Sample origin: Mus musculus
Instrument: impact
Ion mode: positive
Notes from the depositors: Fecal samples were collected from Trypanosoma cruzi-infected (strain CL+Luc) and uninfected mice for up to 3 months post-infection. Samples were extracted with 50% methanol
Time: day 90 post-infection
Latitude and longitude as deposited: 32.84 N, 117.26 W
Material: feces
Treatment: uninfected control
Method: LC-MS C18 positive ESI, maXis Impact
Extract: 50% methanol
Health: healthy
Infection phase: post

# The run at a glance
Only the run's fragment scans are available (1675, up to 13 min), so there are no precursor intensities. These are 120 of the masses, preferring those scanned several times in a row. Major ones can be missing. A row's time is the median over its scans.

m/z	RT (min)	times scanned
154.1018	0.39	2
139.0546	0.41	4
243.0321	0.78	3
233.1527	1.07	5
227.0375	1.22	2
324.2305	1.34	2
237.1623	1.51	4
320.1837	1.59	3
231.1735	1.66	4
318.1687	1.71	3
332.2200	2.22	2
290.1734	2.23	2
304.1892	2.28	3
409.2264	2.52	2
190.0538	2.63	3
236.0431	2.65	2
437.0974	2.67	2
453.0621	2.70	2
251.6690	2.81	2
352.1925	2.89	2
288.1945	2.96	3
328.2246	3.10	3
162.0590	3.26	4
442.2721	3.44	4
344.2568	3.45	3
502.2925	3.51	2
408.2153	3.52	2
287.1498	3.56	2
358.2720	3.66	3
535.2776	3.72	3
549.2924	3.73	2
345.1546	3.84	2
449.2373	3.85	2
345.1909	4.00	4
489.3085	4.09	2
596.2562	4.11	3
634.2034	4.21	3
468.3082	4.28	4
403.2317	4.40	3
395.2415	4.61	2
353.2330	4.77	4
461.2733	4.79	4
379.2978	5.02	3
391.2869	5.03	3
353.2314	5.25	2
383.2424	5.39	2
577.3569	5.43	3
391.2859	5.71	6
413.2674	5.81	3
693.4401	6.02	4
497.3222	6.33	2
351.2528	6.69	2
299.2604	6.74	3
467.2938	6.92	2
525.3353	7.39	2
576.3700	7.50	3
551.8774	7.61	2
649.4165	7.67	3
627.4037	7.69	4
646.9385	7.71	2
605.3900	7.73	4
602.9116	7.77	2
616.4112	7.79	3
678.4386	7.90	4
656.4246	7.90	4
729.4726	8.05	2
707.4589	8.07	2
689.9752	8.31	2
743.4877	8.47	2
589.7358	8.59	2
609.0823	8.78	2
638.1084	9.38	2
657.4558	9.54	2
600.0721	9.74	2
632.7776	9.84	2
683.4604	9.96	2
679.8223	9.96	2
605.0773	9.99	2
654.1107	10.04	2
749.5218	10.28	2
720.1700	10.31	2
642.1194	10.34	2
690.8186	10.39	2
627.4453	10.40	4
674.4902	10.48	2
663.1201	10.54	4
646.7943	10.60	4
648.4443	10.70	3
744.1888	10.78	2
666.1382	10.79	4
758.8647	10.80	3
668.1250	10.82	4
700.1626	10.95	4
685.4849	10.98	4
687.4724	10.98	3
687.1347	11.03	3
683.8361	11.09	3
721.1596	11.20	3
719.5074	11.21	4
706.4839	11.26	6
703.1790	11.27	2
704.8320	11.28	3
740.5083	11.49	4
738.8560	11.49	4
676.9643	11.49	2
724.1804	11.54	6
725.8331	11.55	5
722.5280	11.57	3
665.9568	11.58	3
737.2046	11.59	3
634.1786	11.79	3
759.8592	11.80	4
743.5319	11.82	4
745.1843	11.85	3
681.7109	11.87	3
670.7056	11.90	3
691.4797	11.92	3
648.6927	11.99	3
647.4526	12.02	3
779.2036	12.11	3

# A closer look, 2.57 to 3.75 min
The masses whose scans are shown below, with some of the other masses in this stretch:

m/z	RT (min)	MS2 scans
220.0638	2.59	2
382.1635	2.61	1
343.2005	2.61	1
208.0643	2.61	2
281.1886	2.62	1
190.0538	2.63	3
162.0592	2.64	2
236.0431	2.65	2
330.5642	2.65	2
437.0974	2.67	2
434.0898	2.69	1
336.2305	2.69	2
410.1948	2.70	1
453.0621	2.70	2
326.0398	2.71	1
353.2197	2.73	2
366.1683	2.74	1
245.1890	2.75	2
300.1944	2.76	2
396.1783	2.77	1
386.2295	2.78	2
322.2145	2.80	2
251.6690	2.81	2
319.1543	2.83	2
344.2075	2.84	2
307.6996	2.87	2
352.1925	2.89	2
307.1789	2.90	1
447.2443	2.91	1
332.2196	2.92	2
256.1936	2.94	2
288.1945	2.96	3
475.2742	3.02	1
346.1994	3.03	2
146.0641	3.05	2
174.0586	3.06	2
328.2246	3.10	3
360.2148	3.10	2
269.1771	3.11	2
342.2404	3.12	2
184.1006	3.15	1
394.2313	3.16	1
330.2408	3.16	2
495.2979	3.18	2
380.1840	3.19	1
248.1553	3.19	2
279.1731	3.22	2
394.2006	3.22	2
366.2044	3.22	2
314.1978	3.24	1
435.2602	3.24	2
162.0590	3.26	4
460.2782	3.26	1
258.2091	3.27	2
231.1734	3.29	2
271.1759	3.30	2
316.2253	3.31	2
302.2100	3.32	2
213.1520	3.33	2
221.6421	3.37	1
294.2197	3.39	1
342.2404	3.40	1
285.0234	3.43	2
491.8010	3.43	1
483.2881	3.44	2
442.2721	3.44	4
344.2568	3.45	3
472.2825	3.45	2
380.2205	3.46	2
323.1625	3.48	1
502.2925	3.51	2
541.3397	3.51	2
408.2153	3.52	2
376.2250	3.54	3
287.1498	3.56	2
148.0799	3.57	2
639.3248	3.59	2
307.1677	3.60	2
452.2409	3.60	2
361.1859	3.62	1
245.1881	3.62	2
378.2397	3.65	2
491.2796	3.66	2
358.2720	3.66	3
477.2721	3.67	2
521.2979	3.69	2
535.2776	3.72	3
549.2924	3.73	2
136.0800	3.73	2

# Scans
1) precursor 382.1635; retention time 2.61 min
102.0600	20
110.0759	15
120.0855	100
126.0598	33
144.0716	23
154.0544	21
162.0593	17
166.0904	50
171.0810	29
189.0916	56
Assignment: Best ion formula, uncertain: C17H24N3O7+. A better scan would help confirm this.

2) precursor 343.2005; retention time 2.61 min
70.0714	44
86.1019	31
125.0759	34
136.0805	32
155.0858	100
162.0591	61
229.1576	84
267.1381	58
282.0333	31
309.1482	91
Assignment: Best ion formula, uncertain: C15H27N4O5+. A better scan would help confirm this. Much of the strong signal is not assigned to this ion.

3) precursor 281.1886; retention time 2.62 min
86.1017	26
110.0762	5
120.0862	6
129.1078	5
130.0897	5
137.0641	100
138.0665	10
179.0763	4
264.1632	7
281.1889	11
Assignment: Tentative formulas, best first: C12H29N2O3S+, score 0.15. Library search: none.

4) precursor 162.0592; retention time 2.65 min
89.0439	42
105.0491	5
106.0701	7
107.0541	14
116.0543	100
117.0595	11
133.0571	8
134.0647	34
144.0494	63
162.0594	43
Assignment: Best ion formula, uncertain: C6H12NO2S+. A better scan would help confirm this.
Peaks:
89.0439 = C4H9S+ (loss of C2H3NO2)
106.0701 = C4H12NS+ (loss of C2O2)
107.0541 = C4H11OS+ (loss of C2HNO)
116.0543 = C5H10NS+ (loss of CH2O2)
134.0647 = C5H12NOS+ (loss of CO)
144.0494 = C6H10NOS+ (loss of H2O)
162.0594 = precursor

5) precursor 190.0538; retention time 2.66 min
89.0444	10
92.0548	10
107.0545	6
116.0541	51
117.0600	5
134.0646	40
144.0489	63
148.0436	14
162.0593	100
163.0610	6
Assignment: Reads as metal adduct ion.

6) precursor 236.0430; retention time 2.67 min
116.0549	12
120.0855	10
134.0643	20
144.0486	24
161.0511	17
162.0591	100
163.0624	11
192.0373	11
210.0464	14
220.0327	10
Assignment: Tentative formulas, best first: C8H14NO3S2+, score 0.16. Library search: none.

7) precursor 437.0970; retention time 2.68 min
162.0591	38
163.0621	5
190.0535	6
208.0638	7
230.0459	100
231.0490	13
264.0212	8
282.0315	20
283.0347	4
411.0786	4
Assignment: Best ion formula, uncertain: C20H18N2NaO8+.

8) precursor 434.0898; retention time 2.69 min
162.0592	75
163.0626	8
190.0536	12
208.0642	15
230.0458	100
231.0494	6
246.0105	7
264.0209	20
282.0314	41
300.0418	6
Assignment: Tentative formulas, best first: C18H21NNaO8S+, score 0.16. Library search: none.

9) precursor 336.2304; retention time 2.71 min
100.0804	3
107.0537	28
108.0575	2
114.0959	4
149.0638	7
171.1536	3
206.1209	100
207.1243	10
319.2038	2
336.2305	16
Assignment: Best ion formula, uncertain: C18H30N3O3+. A better scan would help confirm this. Much of the strong signal is not assigned to this ion.

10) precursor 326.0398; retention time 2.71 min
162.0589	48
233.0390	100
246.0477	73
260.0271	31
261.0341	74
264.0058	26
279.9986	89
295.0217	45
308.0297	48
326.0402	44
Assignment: Likely Urothion, CSc1c(C(O)CO)sc2nc3nc(N)[nH]c(=O)c3nc12 (C11H11N5O3S2, [M+H]+).
Chance of each structure for C11H11N5O3S2 [M+H]+:
Urothion, CSc1c(C(O)CO)sc2nc3nc(N)[nH]c(=O)c3nc12, p=79%
something else, p=21%
Peaks:
279.9986 = C9H6N5O2S2+ (loss of C2H6O)
308.0297 = C11H10N5O2S2+ (loss of H2O)
326.0402 = precursor

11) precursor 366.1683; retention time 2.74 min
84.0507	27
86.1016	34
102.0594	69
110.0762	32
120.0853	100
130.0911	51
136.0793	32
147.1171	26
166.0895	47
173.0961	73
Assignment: Ion formula C17H24N3O6+; adduct and structure open. Much of the strong signal is not assigned to this ion.

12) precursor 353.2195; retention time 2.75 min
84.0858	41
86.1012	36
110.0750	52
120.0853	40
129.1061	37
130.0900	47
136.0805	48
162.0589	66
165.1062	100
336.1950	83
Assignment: Neutral losses: NH3 to 336.1950. No formula scored well. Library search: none.

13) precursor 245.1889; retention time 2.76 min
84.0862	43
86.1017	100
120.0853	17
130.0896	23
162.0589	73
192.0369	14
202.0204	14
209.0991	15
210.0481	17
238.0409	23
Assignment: Best ion formula, uncertain: C12H25N2O3+. A better scan would help confirm this. Much of the strong signal is not assigned to this ion.

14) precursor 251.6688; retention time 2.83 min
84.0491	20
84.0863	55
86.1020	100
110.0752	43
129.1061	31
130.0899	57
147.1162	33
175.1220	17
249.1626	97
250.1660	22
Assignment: No formula scored well. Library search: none.

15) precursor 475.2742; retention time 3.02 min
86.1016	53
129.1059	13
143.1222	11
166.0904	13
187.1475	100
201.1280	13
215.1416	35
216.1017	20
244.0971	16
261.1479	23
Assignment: Likely formula C21H38N4O8 ([M+H]+, ion C21H39N4O8+). A better scan would help confirm this.
Peaks:
187.1475 = C14H19+
201.1280 = C14H17O+
215.1416 = C10H19N2O3+
244.0971 = C14H14NO3+

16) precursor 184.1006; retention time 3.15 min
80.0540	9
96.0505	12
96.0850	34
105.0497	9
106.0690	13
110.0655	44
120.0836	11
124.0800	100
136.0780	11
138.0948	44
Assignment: Neutral losses: CH2O2 to 138.0948, C2H4O2 to 124.0800, CH2O2 + H2O to 120.0836. No formula scored well. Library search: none.

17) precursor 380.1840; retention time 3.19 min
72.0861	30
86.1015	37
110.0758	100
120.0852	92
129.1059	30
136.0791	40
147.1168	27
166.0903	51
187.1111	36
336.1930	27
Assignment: Neutral losses: CO2 to 336.1930. No formula scored well. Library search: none.

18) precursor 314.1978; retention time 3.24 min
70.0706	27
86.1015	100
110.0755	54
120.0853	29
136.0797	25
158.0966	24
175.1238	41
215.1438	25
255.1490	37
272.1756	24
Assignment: Best ion formula, uncertain: C16H28NO5+. This spectrum alone may not be enough to confirm it. Much of the strong signal is not assigned to this ion.

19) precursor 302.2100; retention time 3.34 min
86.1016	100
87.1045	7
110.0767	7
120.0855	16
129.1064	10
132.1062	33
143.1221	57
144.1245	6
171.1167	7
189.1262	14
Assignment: Best ion formula, uncertain: C14H28N3O4+. Much of the strong signal is not assigned to this ion.

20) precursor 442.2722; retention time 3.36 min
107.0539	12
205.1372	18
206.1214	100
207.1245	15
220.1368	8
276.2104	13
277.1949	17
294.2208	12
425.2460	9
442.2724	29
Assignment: Best ion formula, uncertain: C25H36N3O4+. A better scan would help confirm this. Much of the strong signal is not assigned to this ion.

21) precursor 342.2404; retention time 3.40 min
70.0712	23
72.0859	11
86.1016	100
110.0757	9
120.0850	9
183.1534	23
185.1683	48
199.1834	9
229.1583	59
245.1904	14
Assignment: Ion formula C17H32N3O4+; adduct and structure open. A better scan would help confirm this. Much of the strong signal is not assigned to this ion.

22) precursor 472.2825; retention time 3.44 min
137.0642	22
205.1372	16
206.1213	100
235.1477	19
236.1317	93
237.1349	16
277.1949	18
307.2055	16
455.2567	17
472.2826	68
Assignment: Best ion formula, uncertain: C26H38N3O5+.
Chance of each structure for C26H37N3O5 [M+H]+:
COc1cc(CCC(=O)NCCCN(CCCCN)C(=O)CCc2ccc(O)cc2)ccc1O (in silico), p=7%
COc1cc(CCC(=O)NCCCCNCCCNC(=O)CCc2ccc(O)cc2)ccc1O (in silico), p=3%
something else, p=90%
Peaks:
455.2567 = C26H35N2O5+ (loss of NH3)
472.2826 = precursor

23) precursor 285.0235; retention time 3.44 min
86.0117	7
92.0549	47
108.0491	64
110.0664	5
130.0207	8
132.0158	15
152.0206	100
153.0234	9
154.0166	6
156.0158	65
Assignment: Best ion formula, uncertain: C10H10ClN4O2S+.

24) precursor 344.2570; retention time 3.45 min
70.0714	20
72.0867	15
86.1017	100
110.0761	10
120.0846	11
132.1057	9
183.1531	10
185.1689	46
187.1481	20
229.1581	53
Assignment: Likely formula C17H33N3O4 ([M+H]+, ion C17H34N3O4+). Much of the strong signal is not assigned to this ion.

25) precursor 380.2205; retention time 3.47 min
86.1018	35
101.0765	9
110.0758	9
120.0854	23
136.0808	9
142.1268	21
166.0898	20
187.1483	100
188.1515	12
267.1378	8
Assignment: Ion formula C19H30N3O5+; adduct and structure open. A better scan would help confirm this.

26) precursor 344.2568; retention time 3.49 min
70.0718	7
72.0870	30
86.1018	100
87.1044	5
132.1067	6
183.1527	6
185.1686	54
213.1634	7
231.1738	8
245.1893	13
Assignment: Likely formula C17H33N3O4 ([M+H]+, ion C17H34N3O4+). Much of the strong signal is not assigned to this ion.

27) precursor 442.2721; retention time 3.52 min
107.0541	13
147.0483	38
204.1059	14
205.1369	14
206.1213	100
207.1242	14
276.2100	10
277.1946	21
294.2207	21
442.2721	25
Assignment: Best ion formula, uncertain: C25H36N3O4+. A better scan would help confirm this. Much of the strong signal is not assigned to this ion.

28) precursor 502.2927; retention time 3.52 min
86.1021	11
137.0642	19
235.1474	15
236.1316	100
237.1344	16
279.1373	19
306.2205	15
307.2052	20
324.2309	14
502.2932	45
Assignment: Best ion formula, uncertain: C27H40N3O6+.
Chance of each structure for C27H39N3O6 [M+H]+:
COc1cc(CCC(=O)NCCCN(CCCCN)C(=O)CCc2ccc(O)c(OC)c2)ccc1O (in silico), p=9%
COc1cc(CCC(=O)NCCCCNCCCNC(=O)CCc2ccc(O)c(OC)c2)ccc1O (in silico), p=4%
something else, p=87%
Peaks:
306.2205 = C17H28N3O2+ (loss of C10H12O4)
324.2309 = C17H30N3O3+ (loss of C10H10O3)
502.2932 = precursor

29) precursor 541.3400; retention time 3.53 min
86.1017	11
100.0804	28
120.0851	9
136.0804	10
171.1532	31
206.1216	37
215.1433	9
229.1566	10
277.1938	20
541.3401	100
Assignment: Best ion formula, uncertain: C30H45N4O5+. A better scan would help confirm this.

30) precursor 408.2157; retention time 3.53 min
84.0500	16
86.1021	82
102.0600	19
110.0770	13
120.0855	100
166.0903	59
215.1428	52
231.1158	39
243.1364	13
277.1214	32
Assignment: Best ion formula, uncertain: C20H30N3O6+. A better scan would help confirm this.

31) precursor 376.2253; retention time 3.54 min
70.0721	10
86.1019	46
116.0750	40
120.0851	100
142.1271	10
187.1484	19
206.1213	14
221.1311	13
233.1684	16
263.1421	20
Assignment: Ion formula C20H30N3O4+; adduct and structure open. Much of the strong signal is not assigned to this ion.

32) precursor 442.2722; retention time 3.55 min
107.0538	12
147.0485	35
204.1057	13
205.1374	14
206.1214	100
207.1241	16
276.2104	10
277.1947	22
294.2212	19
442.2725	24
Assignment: Best ion formula, uncertain: C25H36N3O4+. A better scan would help confirm this. Much of the strong signal is not assigned to this ion.

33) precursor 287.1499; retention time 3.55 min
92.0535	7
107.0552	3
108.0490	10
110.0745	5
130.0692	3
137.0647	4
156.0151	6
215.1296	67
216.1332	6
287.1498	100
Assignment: Likely formula C12H24O6 ([M+Na]+, ion C12H24NaO6+). Class: Carboxylic acids and derivatives. A better scan would help confirm this.
Chance of each structure for C12H24O6 [M+Na]+:
3-[2-[2-(2-propoxyethoxy)ethoxy]ethoxy]propanoic acid, CCCOCCOCCOCCOCCC(=O)O, p=39%
something else, p=61%
Peaks:
215.1296 = C11H19O4+
287.1498 = precursor

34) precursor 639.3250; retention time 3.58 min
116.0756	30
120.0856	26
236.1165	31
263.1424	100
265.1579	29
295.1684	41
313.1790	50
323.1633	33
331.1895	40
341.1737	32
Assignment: Best ion formula, uncertain: C30H47N4O11+.
Chance of each structure for C30H46N4O11 [M+H]+:
CC(C)CC(NC(=O)C(NCC(=O)C(O)C(O)C(O)CO)C(C)O)C(=O)NC(Cc1ccccc1)C(=O)N1CCCC1C(=O)O (in silico), p=14%
something else, p=86%

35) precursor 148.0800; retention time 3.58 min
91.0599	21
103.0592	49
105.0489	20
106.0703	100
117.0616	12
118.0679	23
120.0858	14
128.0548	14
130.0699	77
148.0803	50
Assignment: Likely formula C6H13NOS ([M+H]+, ion C6H14NOS+). A better scan would help confirm this.
Peaks:
103.0592 = C5H11S+ (loss of CH3NO)
106.0703 = C4H12NS+ (loss of C2H2O)
118.0679 = C5H12NS+ (loss of CH2O)
120.0858 = C5H14NS+ (loss of CO)
130.0699 = C6H12NS+ (loss of H2O)
148.0803 = precursor

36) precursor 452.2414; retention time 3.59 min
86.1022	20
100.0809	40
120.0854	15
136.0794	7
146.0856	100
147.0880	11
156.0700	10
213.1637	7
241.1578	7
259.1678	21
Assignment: Likely formula C22H33N3O7 ([M+H]+, ion C22H34N3O7+). Class: Carboxylic acids and derivatives.
Peaks:
213.1637 = C16H21+
241.1578 = C12H21N2O3+
259.1678 = C12H23N2O4+ (loss of C10H11NO3)

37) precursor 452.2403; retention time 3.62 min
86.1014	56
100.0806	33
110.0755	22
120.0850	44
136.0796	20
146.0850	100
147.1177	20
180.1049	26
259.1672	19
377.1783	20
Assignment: Best ion formula, uncertain: C22H34N3O7+. Much of the strong signal is not assigned to this ion.

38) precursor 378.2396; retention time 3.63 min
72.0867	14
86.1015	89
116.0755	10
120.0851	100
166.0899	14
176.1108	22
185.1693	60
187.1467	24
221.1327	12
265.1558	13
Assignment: Best ion formula, uncertain: C20H32N3O4+. Much of the strong signal is not assigned to this ion.

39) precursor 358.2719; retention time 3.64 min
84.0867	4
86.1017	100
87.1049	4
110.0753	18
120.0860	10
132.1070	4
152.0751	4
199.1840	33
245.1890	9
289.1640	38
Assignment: Best ion formula, uncertain: C18H36N3O4+. Much of the strong signal is not assigned to this ion.

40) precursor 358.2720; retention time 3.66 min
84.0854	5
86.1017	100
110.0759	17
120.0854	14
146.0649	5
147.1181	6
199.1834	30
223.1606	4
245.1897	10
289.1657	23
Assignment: Best ion formula, uncertain: C18H36N3O4+. Much of the strong signal is not assigned to this ion.

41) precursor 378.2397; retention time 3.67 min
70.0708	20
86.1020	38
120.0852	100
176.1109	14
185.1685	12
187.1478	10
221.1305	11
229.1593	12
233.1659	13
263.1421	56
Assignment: Best ion formula, uncertain: C20H32N3O4+. Much of the strong signal is not assigned to this ion.

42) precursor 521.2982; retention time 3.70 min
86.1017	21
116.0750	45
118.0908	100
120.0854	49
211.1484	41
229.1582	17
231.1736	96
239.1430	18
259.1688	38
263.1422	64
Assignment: Best ion formula, uncertain: C26H41N4O7+.
Peaks:
211.1484 = C16H19+

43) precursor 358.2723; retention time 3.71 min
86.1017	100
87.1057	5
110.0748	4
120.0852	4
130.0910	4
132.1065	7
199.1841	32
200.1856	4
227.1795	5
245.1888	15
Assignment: Best ion formula, uncertain: C18H36N3O4+. Much of the strong signal is not assigned to this ion.

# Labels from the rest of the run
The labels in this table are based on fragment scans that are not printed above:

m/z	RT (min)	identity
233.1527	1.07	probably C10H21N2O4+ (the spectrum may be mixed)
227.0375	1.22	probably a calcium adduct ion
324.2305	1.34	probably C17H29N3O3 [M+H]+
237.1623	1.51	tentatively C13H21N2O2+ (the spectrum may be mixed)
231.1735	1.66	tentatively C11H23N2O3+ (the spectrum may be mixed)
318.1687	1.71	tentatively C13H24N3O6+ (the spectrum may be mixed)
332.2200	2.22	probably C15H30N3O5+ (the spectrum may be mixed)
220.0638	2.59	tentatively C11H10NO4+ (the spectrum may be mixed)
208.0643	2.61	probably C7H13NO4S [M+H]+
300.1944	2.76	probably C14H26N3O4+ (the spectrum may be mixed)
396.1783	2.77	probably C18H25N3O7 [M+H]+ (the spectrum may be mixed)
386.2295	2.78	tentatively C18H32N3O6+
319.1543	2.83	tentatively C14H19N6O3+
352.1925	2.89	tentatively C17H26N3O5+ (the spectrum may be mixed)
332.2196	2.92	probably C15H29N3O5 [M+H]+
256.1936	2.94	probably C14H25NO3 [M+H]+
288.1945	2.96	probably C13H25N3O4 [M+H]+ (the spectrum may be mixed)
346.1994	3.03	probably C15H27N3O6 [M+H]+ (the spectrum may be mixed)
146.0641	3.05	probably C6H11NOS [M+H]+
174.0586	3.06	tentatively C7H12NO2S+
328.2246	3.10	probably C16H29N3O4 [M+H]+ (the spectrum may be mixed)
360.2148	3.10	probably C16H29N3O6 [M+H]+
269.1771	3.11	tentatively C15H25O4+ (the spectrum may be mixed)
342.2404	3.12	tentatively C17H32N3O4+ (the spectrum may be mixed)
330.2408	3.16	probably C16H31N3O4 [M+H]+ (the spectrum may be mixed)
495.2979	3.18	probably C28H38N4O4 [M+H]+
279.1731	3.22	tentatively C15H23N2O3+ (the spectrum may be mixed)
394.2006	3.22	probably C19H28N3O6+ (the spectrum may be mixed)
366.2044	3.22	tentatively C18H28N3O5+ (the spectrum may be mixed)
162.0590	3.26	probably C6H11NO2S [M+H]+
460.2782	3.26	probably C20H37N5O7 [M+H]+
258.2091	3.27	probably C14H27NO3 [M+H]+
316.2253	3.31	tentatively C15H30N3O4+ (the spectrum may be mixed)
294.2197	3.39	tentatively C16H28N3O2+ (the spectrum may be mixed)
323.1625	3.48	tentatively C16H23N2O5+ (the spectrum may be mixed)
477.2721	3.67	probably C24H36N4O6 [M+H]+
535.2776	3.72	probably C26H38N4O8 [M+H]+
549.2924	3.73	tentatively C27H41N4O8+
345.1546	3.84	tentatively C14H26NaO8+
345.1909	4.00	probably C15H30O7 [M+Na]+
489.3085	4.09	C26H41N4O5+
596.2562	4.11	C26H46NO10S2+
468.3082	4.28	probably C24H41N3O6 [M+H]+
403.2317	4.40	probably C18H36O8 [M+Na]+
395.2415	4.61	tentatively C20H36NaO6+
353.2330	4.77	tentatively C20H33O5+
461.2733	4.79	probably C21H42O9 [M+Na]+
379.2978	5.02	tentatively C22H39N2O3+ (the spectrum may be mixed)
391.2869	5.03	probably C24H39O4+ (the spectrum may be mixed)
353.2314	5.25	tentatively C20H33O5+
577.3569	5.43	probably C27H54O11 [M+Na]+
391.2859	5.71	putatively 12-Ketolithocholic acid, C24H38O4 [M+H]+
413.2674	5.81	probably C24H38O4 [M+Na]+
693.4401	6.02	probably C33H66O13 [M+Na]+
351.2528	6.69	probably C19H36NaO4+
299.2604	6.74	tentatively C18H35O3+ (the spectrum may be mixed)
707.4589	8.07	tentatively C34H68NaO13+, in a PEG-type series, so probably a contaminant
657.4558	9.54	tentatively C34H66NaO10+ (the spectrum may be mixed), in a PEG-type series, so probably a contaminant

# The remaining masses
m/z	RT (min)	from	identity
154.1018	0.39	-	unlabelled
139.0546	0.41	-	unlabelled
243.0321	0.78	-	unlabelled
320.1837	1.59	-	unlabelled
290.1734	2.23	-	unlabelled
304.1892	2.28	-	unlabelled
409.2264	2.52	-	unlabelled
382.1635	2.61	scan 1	tentatively C17H24N3O7+
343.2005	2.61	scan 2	tentatively C15H27N4O5+ (the spectrum may be mixed)
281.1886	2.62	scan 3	unlabelled
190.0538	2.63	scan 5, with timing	probably [M+H-H2O]+ of the molecule that gives 208.0643 (C7H13NO4S)
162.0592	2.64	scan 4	tentatively C6H12NO2S+
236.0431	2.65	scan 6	unlabelled
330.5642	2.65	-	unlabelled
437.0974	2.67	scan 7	tentatively C20H18N2NaO8+
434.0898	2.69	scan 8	unlabelled
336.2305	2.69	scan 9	tentatively C18H30N3O3+ (the spectrum may be mixed)
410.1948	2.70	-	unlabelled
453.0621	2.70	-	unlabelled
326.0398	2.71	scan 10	likely Urothion, C11H11N5O3S2 [M+H]+
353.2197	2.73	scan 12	unlabelled
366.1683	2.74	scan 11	probably C17H24N3O6+ (the spectrum may be mixed)
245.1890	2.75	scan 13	tentatively C12H25N2O3+ (the spectrum may be mixed)
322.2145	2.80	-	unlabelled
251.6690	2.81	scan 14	unlabelled
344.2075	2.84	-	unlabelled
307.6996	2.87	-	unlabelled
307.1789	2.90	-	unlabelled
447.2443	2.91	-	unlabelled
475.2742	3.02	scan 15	probably C21H38N4O8 [M+H]+
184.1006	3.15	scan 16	unlabelled
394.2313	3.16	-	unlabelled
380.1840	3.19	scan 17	unlabelled
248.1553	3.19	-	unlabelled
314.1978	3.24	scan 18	tentatively C16H28NO5+ (the spectrum may be mixed)
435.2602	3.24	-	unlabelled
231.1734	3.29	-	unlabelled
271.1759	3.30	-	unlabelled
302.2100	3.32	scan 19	tentatively C14H28N3O4+ (the spectrum may be mixed)
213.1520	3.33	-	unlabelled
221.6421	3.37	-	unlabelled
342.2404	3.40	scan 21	probably C17H32N3O4+ (the spectrum may be mixed)
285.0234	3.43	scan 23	tentatively C10H10ClN4O2S+
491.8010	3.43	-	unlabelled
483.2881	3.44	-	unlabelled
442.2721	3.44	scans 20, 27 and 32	tentatively C25H36N3O4+ (the spectrum may be mixed)
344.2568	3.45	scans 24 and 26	probably C17H33N3O4 [M+H]+ (the spectrum may be mixed)
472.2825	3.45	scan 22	tentatively C26H38N3O5+
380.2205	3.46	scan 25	probably C19H30N3O5+
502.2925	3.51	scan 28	tentatively C27H40N3O6+
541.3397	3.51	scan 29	tentatively C30H45N4O5+
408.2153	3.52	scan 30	tentatively C20H30N3O6+
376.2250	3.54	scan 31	probably C20H30N3O4+ (the spectrum may be mixed)
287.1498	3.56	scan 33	probably C12H24O6 [M+Na]+
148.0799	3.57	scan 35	probably C6H13NOS [M+H]+
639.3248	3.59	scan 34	tentatively C30H47N4O11+
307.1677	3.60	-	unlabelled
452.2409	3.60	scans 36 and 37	probably C22H33N3O7 [M+H]+
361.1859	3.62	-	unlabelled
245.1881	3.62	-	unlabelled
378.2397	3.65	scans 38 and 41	tentatively C20H32N3O4+ (the spectrum may be mixed)
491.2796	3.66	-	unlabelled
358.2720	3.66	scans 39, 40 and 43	tentatively C18H36N3O4+ (the spectrum may be mixed)
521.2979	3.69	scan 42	tentatively C26H41N4O7+
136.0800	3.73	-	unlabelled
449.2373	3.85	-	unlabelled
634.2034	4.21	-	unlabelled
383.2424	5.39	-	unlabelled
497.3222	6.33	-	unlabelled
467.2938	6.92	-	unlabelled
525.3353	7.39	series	probably a PEG-type polymer or detergent, one of a series 44.026 Da apart in neutral mass
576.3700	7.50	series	probably a PEG-type polymer or detergent, one of a series 44.026 Da apart in neutral mass
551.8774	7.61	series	probably a PEG-type polymer or detergent, one of a series 44.026 Da apart in neutral mass
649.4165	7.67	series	probably a PEG-type polymer or detergent, one of a series 44.026 Da apart in neutral mass
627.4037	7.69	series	probably a PEG-type polymer or detergent, one of a series 44.026 Da apart in neutral mass
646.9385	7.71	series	probably a PEG-type polymer or detergent, one of a series 44.026 Da apart in neutral mass
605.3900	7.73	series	probably a PEG-type polymer or detergent, one of a series 44.026 Da apart in neutral mass
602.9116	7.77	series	probably a PEG-type polymer or detergent, one of a series 44.026 Da apart in neutral mass
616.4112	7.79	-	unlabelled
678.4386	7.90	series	probably a PEG-type polymer or detergent, one of a series 44.026 Da apart in neutral mass
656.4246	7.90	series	probably a PEG-type polymer or detergent, one of a series 44.026 Da apart in neutral mass
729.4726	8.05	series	probably a PEG-type polymer or detergent, one of a series 44.026 Da apart in neutral mass
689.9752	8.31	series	probably a PEG-type polymer or detergent, one of a series 44.026 Da apart in neutral mass
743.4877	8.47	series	probably a PEG-type polymer or detergent, one of a series 44.026 Da apart in neutral mass
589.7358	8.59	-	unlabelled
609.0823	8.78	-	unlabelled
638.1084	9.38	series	probably a PEG-type polymer or detergent, one of a series 44.026 Da apart in neutral mass
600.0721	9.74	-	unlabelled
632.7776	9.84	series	probably a PEG-type polymer or detergent, one of a series 44.026 Da apart in neutral mass
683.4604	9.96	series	probably a PEG-type polymer or detergent, one of a series 44.026 Da apart in neutral mass
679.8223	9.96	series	probably a PEG-type polymer or detergent, one of a series 44.026 Da apart in neutral mass
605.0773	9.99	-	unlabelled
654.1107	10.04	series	probably a PEG-type polymer or detergent, one of a series 44.026 Da apart in neutral mass
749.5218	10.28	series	probably a PEG-type polymer or detergent, one of a series 44.026 Da apart in neutral mass
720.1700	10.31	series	probably a PEG-type polymer or detergent, one of a series 44.026 Da apart in neutral mass
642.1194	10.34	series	probably a PEG-type polymer or detergent, one of a series 44.026 Da apart in neutral mass
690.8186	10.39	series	probably a PEG-type polymer or detergent, one of a series 44.026 Da apart in neutral mass
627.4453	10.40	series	probably a PEG-type polymer or detergent, one of a series 44.026 Da apart in neutral mass
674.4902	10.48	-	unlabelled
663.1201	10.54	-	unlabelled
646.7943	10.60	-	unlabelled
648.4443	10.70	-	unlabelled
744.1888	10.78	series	probably a PEG-type polymer or detergent, one of a series 44.026 Da apart in neutral mass
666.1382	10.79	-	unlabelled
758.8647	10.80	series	probably a PEG-type polymer or detergent, one of a series 44.026 Da apart in neutral mass
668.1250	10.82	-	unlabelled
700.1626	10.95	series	probably a PEG-type polymer or detergent, one of a series 44.026 Da apart in neutral mass
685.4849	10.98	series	probably a PEG-type polymer or detergent, one of a series 44.026 Da apart in neutral mass
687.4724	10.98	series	probably a PEG-type polymer or detergent, one of a series 44.026 Da apart in neutral mass
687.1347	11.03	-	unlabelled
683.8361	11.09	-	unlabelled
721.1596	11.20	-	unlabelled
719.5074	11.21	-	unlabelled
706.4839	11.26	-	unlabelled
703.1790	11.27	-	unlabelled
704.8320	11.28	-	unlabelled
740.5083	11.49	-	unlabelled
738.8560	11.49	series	probably a PEG-type polymer or detergent, one of a series 44.026 Da apart in neutral mass
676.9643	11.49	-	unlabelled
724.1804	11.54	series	probably a PEG-type polymer or detergent, one of a series 44.026 Da apart in neutral mass
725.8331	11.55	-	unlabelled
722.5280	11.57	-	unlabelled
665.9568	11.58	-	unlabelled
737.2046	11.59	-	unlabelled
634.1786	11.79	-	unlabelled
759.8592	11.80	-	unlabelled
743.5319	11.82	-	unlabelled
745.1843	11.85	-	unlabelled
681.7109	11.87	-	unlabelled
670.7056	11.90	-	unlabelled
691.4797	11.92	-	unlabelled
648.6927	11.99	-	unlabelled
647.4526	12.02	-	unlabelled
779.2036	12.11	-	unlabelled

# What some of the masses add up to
- At 2.61 min, 2 masses probably come from one molecule, C7H13NO4S: 208.0643 [M+H]+ and 190.0538 [M+H-H2O]+.